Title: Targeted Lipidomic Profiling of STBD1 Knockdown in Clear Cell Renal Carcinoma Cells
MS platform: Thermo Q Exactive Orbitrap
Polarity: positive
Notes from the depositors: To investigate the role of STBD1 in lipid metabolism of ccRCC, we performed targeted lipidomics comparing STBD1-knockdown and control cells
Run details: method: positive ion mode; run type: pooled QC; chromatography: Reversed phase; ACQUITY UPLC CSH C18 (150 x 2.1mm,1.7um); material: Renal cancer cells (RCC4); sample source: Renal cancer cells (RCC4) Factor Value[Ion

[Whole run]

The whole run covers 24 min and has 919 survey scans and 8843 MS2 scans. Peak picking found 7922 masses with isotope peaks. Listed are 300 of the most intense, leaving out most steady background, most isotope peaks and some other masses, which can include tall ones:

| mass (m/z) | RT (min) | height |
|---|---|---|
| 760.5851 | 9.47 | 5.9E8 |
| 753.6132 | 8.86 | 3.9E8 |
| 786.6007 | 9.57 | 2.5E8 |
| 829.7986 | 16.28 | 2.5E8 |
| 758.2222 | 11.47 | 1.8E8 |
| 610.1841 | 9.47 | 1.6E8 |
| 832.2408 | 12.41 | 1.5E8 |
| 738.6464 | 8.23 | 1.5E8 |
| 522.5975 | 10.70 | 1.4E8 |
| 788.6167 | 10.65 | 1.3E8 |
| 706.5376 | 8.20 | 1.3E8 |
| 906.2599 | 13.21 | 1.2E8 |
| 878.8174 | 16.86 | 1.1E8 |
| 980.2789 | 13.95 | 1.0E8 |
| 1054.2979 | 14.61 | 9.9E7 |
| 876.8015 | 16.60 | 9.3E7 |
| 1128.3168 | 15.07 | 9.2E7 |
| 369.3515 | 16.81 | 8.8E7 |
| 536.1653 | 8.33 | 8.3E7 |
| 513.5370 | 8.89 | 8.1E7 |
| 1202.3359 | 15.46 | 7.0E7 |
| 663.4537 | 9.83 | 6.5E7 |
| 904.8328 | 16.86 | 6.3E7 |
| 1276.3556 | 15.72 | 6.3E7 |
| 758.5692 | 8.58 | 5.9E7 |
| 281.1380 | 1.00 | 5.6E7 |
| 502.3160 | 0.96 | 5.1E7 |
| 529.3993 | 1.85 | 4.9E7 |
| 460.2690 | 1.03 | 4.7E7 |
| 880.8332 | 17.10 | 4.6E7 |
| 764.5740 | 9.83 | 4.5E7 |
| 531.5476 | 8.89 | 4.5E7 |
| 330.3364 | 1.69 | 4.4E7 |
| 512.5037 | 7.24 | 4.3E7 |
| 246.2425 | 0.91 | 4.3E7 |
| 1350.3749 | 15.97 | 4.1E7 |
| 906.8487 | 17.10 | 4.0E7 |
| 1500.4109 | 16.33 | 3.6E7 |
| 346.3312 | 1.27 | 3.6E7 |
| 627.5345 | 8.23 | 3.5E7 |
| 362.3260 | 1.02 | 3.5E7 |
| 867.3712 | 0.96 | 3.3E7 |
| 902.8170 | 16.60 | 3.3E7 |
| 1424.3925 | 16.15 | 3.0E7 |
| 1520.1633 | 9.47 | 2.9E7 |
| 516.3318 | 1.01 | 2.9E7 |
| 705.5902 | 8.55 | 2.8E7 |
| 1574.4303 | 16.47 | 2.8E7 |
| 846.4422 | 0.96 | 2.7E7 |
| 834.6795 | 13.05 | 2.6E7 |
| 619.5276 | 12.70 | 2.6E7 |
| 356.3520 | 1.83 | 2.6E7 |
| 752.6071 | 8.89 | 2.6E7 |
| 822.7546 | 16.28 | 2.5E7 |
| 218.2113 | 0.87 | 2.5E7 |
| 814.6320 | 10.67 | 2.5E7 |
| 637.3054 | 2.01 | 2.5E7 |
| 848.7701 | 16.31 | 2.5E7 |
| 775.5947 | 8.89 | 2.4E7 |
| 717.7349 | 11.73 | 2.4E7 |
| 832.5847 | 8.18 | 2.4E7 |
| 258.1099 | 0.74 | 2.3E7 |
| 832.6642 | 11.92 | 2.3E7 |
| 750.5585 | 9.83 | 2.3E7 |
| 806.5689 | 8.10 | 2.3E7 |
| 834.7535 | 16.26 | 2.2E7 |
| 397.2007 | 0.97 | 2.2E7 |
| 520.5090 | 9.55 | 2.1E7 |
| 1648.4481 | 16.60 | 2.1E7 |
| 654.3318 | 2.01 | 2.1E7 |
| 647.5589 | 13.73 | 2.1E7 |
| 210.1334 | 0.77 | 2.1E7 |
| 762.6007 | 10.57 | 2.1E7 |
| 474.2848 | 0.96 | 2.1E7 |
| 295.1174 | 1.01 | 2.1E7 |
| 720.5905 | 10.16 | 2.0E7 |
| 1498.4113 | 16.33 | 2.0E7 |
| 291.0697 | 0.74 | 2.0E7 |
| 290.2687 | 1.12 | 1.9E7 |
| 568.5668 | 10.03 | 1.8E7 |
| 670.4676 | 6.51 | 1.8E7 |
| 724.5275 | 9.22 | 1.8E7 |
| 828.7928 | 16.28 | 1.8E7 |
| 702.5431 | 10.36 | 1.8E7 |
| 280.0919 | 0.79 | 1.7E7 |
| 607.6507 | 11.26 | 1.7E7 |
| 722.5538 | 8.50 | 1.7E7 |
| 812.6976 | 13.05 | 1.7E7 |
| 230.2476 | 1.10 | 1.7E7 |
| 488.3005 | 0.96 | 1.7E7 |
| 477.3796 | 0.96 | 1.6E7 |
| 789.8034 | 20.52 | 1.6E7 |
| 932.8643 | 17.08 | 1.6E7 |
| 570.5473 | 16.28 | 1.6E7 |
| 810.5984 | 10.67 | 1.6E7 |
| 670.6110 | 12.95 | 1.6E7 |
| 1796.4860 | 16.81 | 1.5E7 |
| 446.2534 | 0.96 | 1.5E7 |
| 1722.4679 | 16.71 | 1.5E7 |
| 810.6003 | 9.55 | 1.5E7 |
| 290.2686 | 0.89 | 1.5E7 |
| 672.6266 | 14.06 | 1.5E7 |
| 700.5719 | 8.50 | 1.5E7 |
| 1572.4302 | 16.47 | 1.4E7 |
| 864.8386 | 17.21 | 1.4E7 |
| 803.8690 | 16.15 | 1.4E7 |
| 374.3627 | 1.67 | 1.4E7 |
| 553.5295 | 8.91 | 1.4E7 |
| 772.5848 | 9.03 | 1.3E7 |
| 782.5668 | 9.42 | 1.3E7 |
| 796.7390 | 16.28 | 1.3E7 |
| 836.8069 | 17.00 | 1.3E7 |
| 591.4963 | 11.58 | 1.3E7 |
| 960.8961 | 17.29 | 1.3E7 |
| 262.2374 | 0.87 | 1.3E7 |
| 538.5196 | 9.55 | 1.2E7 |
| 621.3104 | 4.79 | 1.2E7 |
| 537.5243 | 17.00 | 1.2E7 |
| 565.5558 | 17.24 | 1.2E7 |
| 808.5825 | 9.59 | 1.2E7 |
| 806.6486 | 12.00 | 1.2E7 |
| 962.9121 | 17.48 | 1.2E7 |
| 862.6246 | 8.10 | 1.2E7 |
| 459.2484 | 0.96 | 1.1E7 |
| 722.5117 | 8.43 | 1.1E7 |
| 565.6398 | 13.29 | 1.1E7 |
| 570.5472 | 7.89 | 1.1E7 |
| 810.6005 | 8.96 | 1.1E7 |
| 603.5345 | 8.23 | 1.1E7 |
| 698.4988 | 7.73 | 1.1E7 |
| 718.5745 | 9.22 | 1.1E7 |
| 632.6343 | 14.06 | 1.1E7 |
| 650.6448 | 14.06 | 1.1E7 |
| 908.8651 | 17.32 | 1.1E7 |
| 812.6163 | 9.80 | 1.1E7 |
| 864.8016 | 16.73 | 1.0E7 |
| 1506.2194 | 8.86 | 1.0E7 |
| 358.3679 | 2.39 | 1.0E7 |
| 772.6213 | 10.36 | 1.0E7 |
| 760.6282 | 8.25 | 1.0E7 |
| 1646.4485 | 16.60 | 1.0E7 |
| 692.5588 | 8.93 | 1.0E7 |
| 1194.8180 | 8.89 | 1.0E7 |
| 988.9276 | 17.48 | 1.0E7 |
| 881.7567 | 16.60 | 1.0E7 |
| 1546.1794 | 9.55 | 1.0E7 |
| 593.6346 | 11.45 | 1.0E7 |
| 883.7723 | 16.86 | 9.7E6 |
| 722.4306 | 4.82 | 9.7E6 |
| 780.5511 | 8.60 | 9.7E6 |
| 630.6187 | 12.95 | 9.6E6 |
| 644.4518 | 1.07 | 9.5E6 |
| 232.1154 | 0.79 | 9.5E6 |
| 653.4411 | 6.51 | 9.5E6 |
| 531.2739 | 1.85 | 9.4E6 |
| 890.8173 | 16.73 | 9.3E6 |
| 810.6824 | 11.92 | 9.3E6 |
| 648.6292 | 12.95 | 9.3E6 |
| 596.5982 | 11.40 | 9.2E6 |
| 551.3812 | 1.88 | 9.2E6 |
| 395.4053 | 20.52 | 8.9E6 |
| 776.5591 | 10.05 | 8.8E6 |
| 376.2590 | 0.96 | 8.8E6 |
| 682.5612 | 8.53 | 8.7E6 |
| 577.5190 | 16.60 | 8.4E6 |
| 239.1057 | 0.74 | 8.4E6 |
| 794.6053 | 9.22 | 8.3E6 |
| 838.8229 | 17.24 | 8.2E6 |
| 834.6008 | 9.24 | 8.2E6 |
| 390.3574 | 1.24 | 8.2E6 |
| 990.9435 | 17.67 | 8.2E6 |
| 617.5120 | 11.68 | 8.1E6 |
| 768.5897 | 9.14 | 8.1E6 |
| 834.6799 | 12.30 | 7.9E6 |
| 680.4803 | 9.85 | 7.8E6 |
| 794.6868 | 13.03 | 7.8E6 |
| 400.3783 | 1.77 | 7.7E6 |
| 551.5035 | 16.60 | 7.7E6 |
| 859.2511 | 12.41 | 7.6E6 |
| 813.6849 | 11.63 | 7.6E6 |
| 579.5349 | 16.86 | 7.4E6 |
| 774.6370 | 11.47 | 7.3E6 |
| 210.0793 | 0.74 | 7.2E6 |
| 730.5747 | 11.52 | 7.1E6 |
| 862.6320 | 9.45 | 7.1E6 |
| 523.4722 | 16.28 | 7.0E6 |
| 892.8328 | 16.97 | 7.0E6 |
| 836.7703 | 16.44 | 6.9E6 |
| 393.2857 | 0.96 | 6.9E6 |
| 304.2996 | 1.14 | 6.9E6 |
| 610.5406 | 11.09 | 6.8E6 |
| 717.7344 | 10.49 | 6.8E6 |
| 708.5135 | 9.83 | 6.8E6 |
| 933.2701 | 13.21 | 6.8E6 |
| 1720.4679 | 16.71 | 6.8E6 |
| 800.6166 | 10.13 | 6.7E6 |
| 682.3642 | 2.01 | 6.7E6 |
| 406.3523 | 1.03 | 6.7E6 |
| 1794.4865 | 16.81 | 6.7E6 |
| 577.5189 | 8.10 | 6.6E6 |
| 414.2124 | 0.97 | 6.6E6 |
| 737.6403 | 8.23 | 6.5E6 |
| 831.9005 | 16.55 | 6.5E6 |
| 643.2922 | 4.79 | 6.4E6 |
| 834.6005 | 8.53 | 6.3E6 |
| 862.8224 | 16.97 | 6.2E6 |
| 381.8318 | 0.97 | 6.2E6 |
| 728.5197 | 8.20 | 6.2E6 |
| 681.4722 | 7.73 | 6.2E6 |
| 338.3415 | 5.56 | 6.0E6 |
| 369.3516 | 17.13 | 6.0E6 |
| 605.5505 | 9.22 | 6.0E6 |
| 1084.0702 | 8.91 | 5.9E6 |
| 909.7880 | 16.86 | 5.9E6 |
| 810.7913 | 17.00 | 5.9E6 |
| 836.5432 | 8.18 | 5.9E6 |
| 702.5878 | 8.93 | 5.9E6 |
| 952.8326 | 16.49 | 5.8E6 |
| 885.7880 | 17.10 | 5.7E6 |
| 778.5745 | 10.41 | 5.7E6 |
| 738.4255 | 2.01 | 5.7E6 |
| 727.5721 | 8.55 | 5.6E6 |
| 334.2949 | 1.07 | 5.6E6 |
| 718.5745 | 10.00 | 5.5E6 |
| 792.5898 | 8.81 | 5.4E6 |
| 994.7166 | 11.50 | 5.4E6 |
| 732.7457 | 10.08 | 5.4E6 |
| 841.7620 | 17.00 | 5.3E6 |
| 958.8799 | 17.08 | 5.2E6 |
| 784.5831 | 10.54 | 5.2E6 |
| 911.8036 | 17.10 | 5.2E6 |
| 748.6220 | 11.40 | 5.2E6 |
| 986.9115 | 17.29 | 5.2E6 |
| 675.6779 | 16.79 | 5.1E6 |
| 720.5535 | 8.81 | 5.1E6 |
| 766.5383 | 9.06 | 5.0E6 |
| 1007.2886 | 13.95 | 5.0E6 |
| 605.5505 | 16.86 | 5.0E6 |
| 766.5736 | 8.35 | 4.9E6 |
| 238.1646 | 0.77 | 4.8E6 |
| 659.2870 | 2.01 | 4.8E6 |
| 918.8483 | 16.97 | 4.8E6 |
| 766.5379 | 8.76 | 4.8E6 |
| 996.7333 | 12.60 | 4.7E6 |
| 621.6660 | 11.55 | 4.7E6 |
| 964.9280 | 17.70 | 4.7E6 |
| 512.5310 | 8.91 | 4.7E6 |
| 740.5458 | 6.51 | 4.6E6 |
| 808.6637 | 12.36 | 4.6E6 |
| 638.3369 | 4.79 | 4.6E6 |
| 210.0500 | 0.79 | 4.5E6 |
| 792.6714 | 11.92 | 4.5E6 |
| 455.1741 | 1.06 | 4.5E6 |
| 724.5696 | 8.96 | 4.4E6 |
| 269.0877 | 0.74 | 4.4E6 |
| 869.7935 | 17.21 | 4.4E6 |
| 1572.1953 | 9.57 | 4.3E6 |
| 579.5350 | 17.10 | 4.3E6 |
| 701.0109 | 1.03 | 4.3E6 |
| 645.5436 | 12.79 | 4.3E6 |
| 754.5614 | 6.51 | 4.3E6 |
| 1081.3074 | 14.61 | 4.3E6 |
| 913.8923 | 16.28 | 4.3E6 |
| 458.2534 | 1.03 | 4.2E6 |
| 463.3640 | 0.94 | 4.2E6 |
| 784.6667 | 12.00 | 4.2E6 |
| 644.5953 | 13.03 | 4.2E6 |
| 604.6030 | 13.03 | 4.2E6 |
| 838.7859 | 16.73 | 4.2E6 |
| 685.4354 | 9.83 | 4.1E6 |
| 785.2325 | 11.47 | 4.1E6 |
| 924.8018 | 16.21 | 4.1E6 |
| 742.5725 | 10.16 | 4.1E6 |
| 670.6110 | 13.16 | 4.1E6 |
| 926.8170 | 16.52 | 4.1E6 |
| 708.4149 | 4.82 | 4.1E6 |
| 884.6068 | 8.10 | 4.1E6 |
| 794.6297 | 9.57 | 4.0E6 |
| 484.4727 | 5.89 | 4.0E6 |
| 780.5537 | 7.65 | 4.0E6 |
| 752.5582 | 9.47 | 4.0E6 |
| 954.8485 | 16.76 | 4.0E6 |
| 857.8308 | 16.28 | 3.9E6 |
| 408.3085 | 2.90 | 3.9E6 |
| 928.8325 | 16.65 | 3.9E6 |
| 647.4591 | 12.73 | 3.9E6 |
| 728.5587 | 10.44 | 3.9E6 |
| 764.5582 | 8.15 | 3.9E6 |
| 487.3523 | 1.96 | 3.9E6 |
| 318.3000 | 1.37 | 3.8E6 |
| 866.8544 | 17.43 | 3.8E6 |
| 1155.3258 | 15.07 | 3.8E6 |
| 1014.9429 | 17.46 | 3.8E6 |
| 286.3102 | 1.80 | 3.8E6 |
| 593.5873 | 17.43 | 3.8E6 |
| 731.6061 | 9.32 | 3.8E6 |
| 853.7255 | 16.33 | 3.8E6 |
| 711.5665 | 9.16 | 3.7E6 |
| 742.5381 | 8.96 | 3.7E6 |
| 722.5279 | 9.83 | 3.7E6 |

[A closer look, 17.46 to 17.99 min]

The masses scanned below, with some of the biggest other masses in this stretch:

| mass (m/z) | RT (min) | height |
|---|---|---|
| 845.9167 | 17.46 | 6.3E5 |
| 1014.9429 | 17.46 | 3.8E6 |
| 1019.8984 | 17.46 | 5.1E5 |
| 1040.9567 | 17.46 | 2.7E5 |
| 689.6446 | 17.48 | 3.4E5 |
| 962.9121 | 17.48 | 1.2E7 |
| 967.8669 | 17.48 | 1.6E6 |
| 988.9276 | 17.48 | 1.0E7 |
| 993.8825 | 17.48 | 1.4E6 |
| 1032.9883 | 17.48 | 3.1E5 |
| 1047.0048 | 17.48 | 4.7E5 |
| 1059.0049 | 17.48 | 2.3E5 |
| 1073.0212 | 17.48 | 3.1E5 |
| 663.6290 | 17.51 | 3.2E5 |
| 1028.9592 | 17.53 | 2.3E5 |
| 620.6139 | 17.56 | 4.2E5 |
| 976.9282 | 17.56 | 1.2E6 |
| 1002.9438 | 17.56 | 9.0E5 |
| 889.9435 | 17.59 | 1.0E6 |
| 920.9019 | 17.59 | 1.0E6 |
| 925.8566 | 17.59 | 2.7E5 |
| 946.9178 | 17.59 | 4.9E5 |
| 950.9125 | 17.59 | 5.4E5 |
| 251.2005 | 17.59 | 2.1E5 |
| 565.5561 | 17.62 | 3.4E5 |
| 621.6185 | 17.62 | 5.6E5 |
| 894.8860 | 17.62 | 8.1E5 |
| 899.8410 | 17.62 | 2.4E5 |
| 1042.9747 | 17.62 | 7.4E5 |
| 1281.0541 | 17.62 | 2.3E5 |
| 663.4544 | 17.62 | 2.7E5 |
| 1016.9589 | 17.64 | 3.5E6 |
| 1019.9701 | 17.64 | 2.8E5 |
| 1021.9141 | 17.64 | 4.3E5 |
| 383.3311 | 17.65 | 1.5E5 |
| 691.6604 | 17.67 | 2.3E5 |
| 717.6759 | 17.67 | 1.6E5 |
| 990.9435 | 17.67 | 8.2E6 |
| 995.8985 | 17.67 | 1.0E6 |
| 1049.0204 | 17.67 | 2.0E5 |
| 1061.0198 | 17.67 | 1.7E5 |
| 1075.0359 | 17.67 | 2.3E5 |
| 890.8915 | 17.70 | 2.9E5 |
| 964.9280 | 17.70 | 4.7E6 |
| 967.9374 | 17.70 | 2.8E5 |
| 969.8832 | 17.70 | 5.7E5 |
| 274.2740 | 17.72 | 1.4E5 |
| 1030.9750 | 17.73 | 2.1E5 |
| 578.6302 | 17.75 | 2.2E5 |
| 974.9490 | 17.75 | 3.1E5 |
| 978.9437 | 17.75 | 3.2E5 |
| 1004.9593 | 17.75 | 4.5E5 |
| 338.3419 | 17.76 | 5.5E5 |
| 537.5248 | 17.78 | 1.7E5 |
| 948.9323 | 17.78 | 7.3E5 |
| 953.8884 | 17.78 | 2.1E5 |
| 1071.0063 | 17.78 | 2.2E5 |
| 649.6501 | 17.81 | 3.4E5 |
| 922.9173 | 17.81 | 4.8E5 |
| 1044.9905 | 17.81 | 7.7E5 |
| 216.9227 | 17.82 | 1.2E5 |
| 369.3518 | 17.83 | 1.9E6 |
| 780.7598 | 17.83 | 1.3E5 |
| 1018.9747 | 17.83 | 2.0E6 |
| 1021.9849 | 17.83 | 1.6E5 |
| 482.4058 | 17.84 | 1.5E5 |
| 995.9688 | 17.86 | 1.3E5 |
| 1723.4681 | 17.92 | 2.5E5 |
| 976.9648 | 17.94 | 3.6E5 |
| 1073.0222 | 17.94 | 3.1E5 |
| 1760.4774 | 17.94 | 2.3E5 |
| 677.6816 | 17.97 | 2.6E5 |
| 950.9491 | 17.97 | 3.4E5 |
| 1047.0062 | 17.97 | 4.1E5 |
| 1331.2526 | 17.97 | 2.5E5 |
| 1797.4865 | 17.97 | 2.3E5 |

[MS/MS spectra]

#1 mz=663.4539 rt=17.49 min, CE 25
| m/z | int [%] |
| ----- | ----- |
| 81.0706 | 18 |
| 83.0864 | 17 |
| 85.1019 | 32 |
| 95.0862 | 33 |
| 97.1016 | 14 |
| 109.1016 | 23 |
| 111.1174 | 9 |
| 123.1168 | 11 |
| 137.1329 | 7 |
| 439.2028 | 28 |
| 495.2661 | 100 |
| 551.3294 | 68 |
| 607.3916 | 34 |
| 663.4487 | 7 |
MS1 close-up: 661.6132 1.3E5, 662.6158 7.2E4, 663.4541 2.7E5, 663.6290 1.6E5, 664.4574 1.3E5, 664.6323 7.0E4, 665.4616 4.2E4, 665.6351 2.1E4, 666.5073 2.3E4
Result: Likely Tris(2,4-di-tert-butylphenyl)phosphate, CC(C)(C)c1ccc(OP(=O)(Oc2ccc(C(C)(C)C)cc2C(C)(C)C)Oc2ccc(C(C)(C)C)cc2C(C)(C)C)c(C(C)(C)C)c1 (C42H63O4P, [M+H]+). (p = 0.74).
Structure candidates for C42H63O4P [M+H]+, most likely first:
- Tris(2,4-di-tert-butylphenyl)phosphate, CC(C)(C)c1ccc(OP(=O)(Oc2ccc(C(C)(C)C)cc2C(C)(C)C)Oc2ccc(C(C)(C)C)cc2C(C)(C)C)c(C(C)(C)C)c1 0.74
- tris(3,5-ditert-butylphenyl) phosphate, CC(C)(C)c1cc(OP(=O)(Oc2cc(C(C)(C)C)cc(C(C)(C)C)c2)Oc2cc(C(C)(C)C)cc(C(C)(C)C)c2)cc(C(C)(C)C)c1 0.04
- something else 0.22
Assigned peaks:
- 81.0706 C6H9+
- 83.0864 C6H11+
- 85.1019 C6H13+
- 95.0862 C7H11+
- 97.1016 C7H13+
- 109.1016 C8H13+
- 111.1174 C8H15+
- 123.1168 C9H15+
- 137.1329 C10H17+
- 551.3294 C34H48O4P+
- 663.4487 C42H64O4P+ (precursor)

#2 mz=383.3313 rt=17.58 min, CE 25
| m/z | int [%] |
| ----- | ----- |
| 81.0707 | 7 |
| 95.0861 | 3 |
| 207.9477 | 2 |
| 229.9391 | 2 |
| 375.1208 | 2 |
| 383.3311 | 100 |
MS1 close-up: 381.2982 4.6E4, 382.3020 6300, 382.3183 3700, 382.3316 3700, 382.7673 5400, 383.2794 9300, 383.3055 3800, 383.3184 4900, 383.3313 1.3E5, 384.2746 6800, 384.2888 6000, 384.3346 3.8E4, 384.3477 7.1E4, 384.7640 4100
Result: Tentative composition C27H43O+. (p = 0.88).
Structure candidates for C27H42O [M+H]+, most likely first:
- 3,5-cholestadien-7-one, CC(C)CCCC(C)C1CCC2C3C(=O)C=C4C=CCCC4(C)C3CCC12C 0.41
- CC(C)CCCC(C)C1CCC2C3C(C=O)=C4C=CCCC4(C)C3CCC12C 0.10
- CC(C)CCCC(C)C1CCC2C3CC=C4C(=O)C=CCC4(C)C3CCC12C 0.05
- something else 0.44
Assigned peaks:
- 81.0707 C6H9+
- 95.0861 C7H11+
- 383.3311 C27H43O+ (precursor)

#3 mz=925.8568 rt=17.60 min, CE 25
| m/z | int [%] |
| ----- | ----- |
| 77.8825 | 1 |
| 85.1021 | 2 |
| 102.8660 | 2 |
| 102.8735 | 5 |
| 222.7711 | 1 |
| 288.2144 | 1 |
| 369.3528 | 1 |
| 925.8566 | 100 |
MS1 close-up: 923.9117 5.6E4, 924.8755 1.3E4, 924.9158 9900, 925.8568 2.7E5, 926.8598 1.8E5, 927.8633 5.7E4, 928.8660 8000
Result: Ion formula C59H114NaO5+; adduct and structure open. This ion alone may not settle the call.

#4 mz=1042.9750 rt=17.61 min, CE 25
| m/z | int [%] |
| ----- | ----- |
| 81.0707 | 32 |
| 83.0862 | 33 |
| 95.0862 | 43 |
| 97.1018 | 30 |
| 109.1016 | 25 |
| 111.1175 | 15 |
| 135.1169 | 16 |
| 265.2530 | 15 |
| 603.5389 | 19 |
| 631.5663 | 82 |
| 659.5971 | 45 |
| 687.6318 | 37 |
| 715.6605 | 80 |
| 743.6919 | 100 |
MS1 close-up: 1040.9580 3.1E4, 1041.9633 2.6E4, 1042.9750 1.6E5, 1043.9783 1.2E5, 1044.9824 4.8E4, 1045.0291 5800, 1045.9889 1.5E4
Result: Ion formula C67H128NO6+; adduct and structure open.

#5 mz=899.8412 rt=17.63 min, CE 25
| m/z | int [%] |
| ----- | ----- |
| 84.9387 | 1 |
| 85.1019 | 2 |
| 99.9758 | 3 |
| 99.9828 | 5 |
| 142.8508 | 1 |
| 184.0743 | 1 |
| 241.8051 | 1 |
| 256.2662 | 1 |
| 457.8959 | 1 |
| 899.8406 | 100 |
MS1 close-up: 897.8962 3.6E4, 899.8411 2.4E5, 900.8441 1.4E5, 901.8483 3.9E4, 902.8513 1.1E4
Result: Ion formula C57H112NaO5+; adduct and structure open. This ion alone may not settle the call.

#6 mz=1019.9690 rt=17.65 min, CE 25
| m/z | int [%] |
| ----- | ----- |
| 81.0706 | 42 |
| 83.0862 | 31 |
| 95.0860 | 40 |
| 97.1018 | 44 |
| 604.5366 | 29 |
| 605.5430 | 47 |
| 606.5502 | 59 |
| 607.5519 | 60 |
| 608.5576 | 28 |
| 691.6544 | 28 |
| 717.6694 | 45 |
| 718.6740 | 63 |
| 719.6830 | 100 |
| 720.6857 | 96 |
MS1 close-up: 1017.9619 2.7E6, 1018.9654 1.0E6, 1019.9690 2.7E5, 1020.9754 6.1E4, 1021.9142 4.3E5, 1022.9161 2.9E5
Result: Ion formula C64H127N2O6+; adduct and structure open. This ion alone may not settle the call.

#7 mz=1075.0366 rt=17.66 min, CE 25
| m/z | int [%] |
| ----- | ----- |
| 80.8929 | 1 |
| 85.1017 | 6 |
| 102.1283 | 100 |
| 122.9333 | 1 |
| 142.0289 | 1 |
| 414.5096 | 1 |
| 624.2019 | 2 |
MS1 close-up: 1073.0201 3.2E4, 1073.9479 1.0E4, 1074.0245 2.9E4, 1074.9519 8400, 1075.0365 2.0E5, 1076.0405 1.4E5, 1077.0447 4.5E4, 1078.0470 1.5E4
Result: Tentative composition C69H136NO6+. (p = 0.59).
Assigned peaks:
- 85.1017 C6H13+

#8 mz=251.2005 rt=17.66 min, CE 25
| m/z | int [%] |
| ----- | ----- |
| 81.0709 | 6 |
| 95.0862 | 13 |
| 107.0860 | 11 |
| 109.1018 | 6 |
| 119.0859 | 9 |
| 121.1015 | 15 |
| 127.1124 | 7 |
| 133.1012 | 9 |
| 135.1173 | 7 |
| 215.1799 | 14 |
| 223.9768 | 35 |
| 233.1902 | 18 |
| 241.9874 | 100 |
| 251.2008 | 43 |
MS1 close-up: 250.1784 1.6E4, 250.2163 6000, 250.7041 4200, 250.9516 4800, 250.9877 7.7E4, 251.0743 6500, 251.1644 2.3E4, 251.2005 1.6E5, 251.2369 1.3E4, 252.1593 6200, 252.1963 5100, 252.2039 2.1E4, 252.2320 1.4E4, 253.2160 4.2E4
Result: Ion formula C16H27O2+; adduct and structure open.

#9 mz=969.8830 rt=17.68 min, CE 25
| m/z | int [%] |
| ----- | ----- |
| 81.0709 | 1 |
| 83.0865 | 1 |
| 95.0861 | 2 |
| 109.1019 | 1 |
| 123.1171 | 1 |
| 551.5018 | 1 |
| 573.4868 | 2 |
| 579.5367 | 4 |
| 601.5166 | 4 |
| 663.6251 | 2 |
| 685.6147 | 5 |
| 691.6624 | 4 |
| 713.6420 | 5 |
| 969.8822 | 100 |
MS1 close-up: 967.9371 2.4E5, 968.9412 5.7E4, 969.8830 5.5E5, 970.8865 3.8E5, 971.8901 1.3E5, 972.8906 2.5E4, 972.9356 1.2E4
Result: Ion formula C61H118NaO6+; adduct and structure open. (p = 0.94). Likely class: Glycerolipids.
Assigned peaks:
- 81.0709 C6H9+
- 83.0865 C6H11+
- 95.0861 C7H11+
- 109.1019 C8H13+
- 123.1171 C9H15+
- 551.5018 C33H68NaO4+
- 573.4868 C35H66NaO4+
- 685.6147 C43H82NaO4+
- 969.8822 C61H118NaO6+ (precursor)

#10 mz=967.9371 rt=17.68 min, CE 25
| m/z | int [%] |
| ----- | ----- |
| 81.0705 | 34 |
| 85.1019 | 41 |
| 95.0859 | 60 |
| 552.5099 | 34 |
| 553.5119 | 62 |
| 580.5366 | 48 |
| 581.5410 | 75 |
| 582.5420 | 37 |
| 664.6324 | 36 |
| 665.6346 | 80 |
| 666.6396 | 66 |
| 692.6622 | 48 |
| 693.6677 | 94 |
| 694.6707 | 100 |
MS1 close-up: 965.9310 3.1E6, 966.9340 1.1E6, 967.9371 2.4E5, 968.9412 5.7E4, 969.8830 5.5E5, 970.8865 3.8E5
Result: Ion formula C60H123N2O6+; adduct and structure open. This ion alone may not settle the call.

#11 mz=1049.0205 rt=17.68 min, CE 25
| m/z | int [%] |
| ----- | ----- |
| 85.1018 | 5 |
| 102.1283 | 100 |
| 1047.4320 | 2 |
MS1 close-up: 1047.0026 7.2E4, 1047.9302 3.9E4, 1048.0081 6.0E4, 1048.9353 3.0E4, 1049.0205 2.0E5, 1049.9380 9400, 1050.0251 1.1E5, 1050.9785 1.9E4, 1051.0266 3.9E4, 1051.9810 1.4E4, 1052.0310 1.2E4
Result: Tentative composition C67H134NO6+. (p = 0.75).
Assigned peaks:
- 85.1018 C6H13+

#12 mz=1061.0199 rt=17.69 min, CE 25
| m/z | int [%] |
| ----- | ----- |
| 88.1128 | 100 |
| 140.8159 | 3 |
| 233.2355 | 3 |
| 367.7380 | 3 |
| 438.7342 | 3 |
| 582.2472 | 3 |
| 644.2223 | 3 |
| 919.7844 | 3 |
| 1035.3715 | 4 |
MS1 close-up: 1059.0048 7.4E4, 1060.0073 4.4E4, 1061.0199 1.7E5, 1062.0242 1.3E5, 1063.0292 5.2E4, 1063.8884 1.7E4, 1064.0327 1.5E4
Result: Tentative composition C68H134NO6+. A better scan would help confirm this. (p = 0.70)

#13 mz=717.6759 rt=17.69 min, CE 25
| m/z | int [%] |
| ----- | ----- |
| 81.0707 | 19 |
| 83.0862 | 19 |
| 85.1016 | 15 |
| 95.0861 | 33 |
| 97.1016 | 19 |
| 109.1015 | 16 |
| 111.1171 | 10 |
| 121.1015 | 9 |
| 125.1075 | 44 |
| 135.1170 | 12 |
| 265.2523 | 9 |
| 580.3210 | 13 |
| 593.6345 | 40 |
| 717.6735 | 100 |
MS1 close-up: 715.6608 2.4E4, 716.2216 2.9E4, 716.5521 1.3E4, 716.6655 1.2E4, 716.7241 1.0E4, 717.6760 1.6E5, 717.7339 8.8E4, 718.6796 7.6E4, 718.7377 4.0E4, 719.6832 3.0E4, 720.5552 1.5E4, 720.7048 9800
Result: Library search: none. Formula: undetermined. By mass alone: 135.1170 C10H15+, 125.1075 C7H13N2+, 121.1015 C9H13+, 111.1171 C8H15+, 109.1015 C8H13+, 97.1016 C7H13+, 95.0861 C7H11+, 85.1016 C6H13+, 83.0862 C6H11+, 81.0707 C6H9+.

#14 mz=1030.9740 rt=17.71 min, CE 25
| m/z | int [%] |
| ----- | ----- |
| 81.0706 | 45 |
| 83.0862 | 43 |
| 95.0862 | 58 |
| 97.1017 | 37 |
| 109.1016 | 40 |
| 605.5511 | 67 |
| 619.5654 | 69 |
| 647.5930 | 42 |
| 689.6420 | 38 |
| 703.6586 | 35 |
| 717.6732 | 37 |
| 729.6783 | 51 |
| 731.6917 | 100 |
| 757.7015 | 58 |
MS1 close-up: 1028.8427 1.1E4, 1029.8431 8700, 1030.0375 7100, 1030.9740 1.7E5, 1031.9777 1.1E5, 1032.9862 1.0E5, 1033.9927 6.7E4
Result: Tentative composition C66H128NO6+.

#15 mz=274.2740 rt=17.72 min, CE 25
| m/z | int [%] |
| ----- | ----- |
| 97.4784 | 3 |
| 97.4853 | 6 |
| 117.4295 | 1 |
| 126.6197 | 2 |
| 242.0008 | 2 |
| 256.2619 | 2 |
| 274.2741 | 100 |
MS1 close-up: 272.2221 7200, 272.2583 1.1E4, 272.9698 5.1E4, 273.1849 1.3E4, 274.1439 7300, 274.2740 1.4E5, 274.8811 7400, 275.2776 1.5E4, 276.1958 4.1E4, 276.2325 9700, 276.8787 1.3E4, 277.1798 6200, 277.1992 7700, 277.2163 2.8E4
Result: Tentative composition C16H36NO2+. A better scan would help confirm this.

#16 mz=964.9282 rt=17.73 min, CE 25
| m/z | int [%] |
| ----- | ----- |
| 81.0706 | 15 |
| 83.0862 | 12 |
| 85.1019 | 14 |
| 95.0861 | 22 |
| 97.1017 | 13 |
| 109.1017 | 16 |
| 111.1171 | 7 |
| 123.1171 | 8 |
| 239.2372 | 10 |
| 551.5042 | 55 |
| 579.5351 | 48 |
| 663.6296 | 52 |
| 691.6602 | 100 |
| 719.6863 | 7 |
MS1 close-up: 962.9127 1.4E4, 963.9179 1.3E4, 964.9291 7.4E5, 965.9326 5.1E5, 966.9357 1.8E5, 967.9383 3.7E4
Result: Level 3: TG 58:0 | C61H118O6 | [M+NH4]+.
Assigned peaks:
- 81.0706 C6H9+
- 83.0862 C6H11+
- 85.1019 C6H13+
- 95.0861 C7H11+
- 97.1017 C7H13+
- 109.1017 C8H13+
- 111.1171 C8H15+
- 123.1171 C9H15+
- 239.2372 C16H31O+
- 551.5042 C35H67O4+
- 663.6296 C43H83O4+

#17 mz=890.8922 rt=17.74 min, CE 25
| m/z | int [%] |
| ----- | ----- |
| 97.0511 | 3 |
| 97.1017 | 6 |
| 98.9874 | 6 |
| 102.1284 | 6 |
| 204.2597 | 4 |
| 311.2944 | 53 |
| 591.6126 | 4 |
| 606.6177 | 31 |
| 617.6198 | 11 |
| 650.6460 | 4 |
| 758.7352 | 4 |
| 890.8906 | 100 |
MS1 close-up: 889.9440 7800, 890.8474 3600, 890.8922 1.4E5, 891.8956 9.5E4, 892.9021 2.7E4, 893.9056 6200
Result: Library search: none. Formula: undetermined. By mass alone: 102.1284 C6H16N+, 97.1017 C7H13+, 97.0511 C3H5N4+.

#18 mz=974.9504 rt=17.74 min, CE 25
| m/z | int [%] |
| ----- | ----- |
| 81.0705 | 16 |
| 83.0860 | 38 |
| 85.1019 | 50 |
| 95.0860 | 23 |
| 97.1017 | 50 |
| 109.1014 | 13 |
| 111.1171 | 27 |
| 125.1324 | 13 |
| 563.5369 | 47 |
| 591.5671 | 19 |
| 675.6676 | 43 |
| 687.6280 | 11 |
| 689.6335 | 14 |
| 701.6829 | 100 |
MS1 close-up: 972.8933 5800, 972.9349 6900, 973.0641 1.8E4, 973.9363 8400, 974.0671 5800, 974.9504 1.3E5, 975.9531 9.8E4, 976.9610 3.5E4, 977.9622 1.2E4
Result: Ion C63H124NO5+, likely [M+NH4]+ of C63H120O5; structure open. (p = 0.81).
Assigned peaks:
- 81.0705 C6H9+
- 83.0860 C6H11+
- 85.1019 C6H13+
- 95.0860 C7H11+
- 97.1017 C7H13+
- 109.1014 C8H13+
- 111.1171 C8H15+
- 125.1324 C9H17+
- 675.6676 C45H87O3+
- 689.6335 C44H83NO4+•
- 701.6829 C47H89O3+

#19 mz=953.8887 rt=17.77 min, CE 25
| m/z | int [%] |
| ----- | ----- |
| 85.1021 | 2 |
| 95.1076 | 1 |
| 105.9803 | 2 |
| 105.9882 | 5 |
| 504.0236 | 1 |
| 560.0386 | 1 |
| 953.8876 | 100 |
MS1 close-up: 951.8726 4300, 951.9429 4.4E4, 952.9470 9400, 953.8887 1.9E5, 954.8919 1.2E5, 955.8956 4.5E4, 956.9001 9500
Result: Tentative composition C61H118NaO5+. This ion alone may not settle the call.

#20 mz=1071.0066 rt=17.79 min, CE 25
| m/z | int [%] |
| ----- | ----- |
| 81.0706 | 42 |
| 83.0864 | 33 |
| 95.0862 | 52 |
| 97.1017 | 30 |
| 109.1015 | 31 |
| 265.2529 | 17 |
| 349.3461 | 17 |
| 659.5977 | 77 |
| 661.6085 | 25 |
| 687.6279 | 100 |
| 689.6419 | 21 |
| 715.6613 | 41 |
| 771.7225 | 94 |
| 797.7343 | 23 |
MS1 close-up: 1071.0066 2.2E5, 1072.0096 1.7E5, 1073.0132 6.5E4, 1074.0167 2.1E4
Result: Ion formula C69H132NO6+; adduct and structure open.

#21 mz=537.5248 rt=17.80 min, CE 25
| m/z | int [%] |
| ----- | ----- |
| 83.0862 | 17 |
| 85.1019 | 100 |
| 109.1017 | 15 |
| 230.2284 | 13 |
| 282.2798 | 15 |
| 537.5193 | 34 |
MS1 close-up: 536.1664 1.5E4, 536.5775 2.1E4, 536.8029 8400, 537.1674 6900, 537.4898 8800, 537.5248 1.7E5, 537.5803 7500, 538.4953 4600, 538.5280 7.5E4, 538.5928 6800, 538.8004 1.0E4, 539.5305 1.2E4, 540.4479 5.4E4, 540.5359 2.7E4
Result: Tentative composition C35H69O3+. A better scan would help confirm this. (p = 0.74).
Assigned peaks:
- 83.0862 C6H11+
- 85.1019 C6H13+
- 109.1017 C8H13+

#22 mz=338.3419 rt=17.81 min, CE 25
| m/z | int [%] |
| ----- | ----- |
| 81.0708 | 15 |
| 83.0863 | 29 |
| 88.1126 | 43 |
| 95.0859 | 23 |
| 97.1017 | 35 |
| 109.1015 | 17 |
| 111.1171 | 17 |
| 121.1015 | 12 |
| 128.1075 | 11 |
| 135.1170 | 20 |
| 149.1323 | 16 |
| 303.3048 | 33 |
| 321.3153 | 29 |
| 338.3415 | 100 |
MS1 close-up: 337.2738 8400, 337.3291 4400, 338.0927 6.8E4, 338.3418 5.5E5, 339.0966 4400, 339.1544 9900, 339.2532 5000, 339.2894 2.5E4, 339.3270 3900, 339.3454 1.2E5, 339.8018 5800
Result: Ion C22H44NO+, likely [M+H]+ of C22H43NO; structure open. (p = 0.96). Likely class: Fatty Acyls.
Assigned peaks:
- 81.0708 C6H9+
- 83.0863 C6H11+
- 88.1126 C5H14N+
- 95.0859 C7H11+
- 97.1017 C7H13+
- 109.1015 C8H13+
- 111.1171 C8H15+
- 121.1015 C9H13+
- 128.1075 C7H14NO+
- 135.1170 C10H15+
- 149.1323 C11H17+
- 338.3415 C22H44NO+ (precursor)

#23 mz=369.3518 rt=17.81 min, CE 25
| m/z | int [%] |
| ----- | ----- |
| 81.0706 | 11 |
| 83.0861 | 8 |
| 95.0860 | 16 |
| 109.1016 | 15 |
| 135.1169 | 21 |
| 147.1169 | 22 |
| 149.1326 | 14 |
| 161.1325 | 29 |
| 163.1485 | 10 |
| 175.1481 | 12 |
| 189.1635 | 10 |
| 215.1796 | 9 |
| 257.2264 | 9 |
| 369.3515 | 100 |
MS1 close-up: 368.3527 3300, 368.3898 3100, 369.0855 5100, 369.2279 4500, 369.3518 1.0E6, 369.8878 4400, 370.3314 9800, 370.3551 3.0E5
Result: [M+H-2H2O]+ of C27H48O2; a weak lead is 5-beta-cholestan-3-beta,6-beta-diol, CC(C)CCCC(C)C1CCC2C3CC(O)C4CC(O)CCC4(C)C3CCC12C or something close to it. (p = 0.68). Likely class: Steroids and steroid derivatives.
Assigned peaks:
- 81.0706 C6H9+
- 83.0861 C6H11+
- 95.0860 C7H11+
- 109.1016 C8H13+
- 135.1169 C10H15+
- 147.1169 C11H15+
- 149.1326 C11H17+
- 161.1325 C12H17+
- 163.1485 C12H19+
- 175.1481 C13H19+
- 215.1796 C16H23+
- 369.3515 C27H45+ (precursor)

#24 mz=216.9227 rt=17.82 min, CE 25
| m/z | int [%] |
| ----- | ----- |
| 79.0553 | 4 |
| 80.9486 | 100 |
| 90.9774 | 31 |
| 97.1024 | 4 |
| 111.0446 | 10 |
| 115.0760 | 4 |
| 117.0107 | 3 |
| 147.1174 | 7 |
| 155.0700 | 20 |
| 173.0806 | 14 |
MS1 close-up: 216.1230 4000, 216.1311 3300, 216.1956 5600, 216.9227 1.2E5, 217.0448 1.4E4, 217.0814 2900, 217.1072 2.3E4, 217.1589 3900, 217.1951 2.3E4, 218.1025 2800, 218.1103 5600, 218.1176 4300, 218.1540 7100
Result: Likely salt cluster ion: C2H2O4ClNa4+. (p = 0.97)

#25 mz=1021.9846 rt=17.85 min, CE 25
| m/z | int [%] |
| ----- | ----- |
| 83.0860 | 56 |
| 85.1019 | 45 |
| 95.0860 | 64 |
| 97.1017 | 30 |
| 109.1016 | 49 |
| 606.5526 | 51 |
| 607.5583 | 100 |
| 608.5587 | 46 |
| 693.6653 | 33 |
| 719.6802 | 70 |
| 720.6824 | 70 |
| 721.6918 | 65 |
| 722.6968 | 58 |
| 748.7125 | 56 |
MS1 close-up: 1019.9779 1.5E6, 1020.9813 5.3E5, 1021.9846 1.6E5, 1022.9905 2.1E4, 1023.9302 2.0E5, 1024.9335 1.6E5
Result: Tentative composition C64H129N2O6+. This ion alone may not settle the call.

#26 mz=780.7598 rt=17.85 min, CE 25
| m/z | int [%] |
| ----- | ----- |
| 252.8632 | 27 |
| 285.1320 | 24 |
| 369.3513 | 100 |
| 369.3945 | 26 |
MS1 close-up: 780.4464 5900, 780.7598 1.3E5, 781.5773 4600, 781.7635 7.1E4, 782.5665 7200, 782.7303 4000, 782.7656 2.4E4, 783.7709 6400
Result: Tentative composition C53H98NO2+. A better scan would help confirm this.

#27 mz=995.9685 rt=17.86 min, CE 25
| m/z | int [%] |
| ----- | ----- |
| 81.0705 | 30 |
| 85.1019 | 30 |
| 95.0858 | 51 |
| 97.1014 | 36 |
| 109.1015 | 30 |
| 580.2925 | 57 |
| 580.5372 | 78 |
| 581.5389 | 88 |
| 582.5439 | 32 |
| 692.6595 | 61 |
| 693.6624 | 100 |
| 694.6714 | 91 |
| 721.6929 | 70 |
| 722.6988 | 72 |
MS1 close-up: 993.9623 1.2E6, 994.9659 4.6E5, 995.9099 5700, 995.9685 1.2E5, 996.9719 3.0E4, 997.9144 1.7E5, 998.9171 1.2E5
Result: Ion formula C62H127N2O6+; adduct and structure open. This ion alone may not settle the call.

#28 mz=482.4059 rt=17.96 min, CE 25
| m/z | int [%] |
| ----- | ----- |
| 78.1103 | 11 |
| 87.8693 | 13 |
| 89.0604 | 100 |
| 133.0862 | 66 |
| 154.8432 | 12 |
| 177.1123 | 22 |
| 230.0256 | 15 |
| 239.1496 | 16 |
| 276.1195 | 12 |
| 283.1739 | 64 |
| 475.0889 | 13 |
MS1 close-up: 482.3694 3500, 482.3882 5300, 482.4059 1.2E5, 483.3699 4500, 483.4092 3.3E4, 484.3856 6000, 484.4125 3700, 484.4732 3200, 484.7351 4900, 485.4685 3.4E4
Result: Ion C25H56NO7+, likely [M+NH4]+ of C25H52O7; structure open. (p = 0.86). Likely class: Organooxygen compounds.
Structure candidates for C25H52O7 [M+NH4]+, most likely first:
- CCCCCCCCCCCCCOCCOCCOCCOCCOCCOCCO 0.14
- CCCCCCCCCCCC(C)OCCOCCOCCOCCOCCOCCO (in silico) 0.08
- something else 0.78
Assigned peaks:
- 239.1496 C10H23O6+

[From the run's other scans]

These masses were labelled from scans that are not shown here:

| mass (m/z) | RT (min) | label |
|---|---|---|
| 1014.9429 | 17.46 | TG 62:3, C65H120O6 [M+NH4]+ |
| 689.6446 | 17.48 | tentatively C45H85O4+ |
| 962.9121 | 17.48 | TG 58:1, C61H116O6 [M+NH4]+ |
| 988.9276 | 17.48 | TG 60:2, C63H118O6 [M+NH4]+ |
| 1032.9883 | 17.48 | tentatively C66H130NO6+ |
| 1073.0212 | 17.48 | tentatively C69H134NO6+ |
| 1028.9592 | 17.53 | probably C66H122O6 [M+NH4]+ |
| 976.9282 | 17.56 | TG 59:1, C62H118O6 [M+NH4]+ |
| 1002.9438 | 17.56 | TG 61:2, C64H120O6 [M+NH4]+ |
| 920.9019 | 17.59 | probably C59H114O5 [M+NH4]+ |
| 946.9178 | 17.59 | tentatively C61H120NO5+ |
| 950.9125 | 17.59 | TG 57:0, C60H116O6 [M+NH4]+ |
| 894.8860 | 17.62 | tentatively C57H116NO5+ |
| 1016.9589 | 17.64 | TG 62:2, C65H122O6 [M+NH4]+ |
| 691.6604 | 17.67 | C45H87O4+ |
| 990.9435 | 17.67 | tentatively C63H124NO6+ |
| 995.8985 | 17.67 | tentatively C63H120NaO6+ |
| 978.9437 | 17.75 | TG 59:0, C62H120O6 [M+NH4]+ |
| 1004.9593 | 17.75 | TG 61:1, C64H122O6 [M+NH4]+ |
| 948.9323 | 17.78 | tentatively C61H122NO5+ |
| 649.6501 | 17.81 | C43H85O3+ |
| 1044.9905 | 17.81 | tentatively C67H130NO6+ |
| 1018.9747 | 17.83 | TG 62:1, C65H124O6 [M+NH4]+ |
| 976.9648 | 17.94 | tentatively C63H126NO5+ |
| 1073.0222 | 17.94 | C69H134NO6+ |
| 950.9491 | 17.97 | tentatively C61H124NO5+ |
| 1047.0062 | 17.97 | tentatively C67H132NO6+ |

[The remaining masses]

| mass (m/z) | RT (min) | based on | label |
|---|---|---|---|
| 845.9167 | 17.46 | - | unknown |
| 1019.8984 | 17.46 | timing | probably [M+Na]+ of the molecule that gives 1014.9429 (TG 62:3) |
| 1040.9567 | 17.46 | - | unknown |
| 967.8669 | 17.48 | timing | probably [M+Na]+ of the molecule that gives 962.9121 (TG 58:1) |
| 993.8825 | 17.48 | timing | probably [M+Na]+ of the molecule that gives 988.9276 (TG 60:2) |
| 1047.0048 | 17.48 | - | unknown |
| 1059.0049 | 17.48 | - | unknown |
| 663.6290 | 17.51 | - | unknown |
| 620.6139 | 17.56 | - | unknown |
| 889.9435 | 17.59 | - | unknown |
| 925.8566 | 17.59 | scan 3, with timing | probably [M+Na]+ of the molecule that gives 920.9019 (C59H114O5) |
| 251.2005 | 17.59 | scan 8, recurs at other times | probably C16H27O2+ (perhaps background, or a peak's tail) |
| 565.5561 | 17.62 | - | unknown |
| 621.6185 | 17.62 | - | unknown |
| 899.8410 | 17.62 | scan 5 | probably C57H112NaO5+ |
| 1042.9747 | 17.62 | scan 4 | probably C67H128NO6+ |
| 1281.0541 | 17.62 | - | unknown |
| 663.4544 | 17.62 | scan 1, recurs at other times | likely Tris(2,4-di-tert-butylphenyl)phosphate, C42H63O4P [M+H]+, usually a lab contaminant (perhaps background, or a peak's tail) |
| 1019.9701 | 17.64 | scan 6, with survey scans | probably an isotope peak of 1016.9589, and not the ion that its scan alone suggests |
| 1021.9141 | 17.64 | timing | probably [M+Na]+ of the molecule that gives 1016.9589 (TG 62:2) |
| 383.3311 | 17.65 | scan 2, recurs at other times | tentatively C27H43O+ (perhaps background, or a peak's tail) |
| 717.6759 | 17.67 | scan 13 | unknown |
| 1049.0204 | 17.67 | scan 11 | tentatively C67H134NO6+ |
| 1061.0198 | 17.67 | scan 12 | tentatively C68H134NO6+ |
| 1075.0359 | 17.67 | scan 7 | tentatively C69H136NO6+ |
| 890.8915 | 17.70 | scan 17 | unknown |
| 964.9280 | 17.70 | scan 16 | TG 58:0, C61H118O6 [M+NH4]+ |
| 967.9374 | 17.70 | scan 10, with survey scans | probably an isotope peak of 964.9280, and not the ion that its scan alone suggests |
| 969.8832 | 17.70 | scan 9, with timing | probably [M+Na]+ of the molecule that gives 964.9280 (TG 58:0) |
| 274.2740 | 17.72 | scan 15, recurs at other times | tentatively C16H36NO2+ (perhaps background, or a peak's tail) |
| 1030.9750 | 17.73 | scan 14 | tentatively C66H128NO6+ |
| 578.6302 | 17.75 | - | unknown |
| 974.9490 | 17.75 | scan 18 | probably C63H120O5 [M+NH4]+ |
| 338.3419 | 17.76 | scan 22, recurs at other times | probably C22H43NO [M+H]+ (perhaps background, or a peak's tail) |
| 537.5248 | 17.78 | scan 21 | tentatively C35H69O3+ |
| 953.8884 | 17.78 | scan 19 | tentatively C61H118NaO5+ |
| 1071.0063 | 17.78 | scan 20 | probably C69H132NO6+ |
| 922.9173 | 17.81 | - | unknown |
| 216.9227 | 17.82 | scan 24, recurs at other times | probably a salt cluster ion (perhaps background, or a peak's tail) |
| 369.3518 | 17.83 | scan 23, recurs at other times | tentatively 5-beta-cholestan-3-beta,6-beta-diol or an isomer, C27H48O2 [M+H-2H2O]+ (perhaps background, or a peak's tail) |
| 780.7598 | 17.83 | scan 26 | tentatively C53H98NO2+ |
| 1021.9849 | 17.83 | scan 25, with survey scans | probably an isotope peak of 1018.9747, and not the ion that its scan alone suggests |
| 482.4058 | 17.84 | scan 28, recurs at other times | probably C25H52O7 [M+NH4]+ (perhaps background, or a peak's tail) |
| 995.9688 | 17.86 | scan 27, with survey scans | probably an isotope peak of 992.9590, and not the ion that its scan alone suggests |
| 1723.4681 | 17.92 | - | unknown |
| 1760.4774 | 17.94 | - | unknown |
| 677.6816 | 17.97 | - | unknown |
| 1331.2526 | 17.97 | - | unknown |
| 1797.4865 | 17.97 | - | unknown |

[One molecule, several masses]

- At 17.46 min, 2 masses probably come from one molecule, TG 62:3 (C65H120O6): 1014.9429 [M+NH4]+ and 1019.8984 [M+Na]+.
- At 17.48 min, 2 masses probably come from one molecule, TG 58:1 (C61H116O6): 962.9121 [M+NH4]+ and 967.8669 [M+Na]+.
- At 17.48 min, 2 masses probably come from one molecule, TG 60:2 (C63H118O6): 988.9276 [M+NH4]+ and 993.8825 [M+Na]+.
- At 17.59 min, 2 masses probably come from one molecule, C59H114O5: 920.9019 [M+NH4]+ and 925.8566 [M+Na]+.
- At 17.64 min, 2 masses probably come from one molecule, TG 62:2 (C65H122O6): 1016.9589 [M+NH4]+ and 1021.9141 [M+Na]+.
- At 17.70 min, 2 masses probably come from one molecule, TG 58:0 (C61H118O6): 964.9280 [M+NH4]+ and 969.8832 [M+Na]+.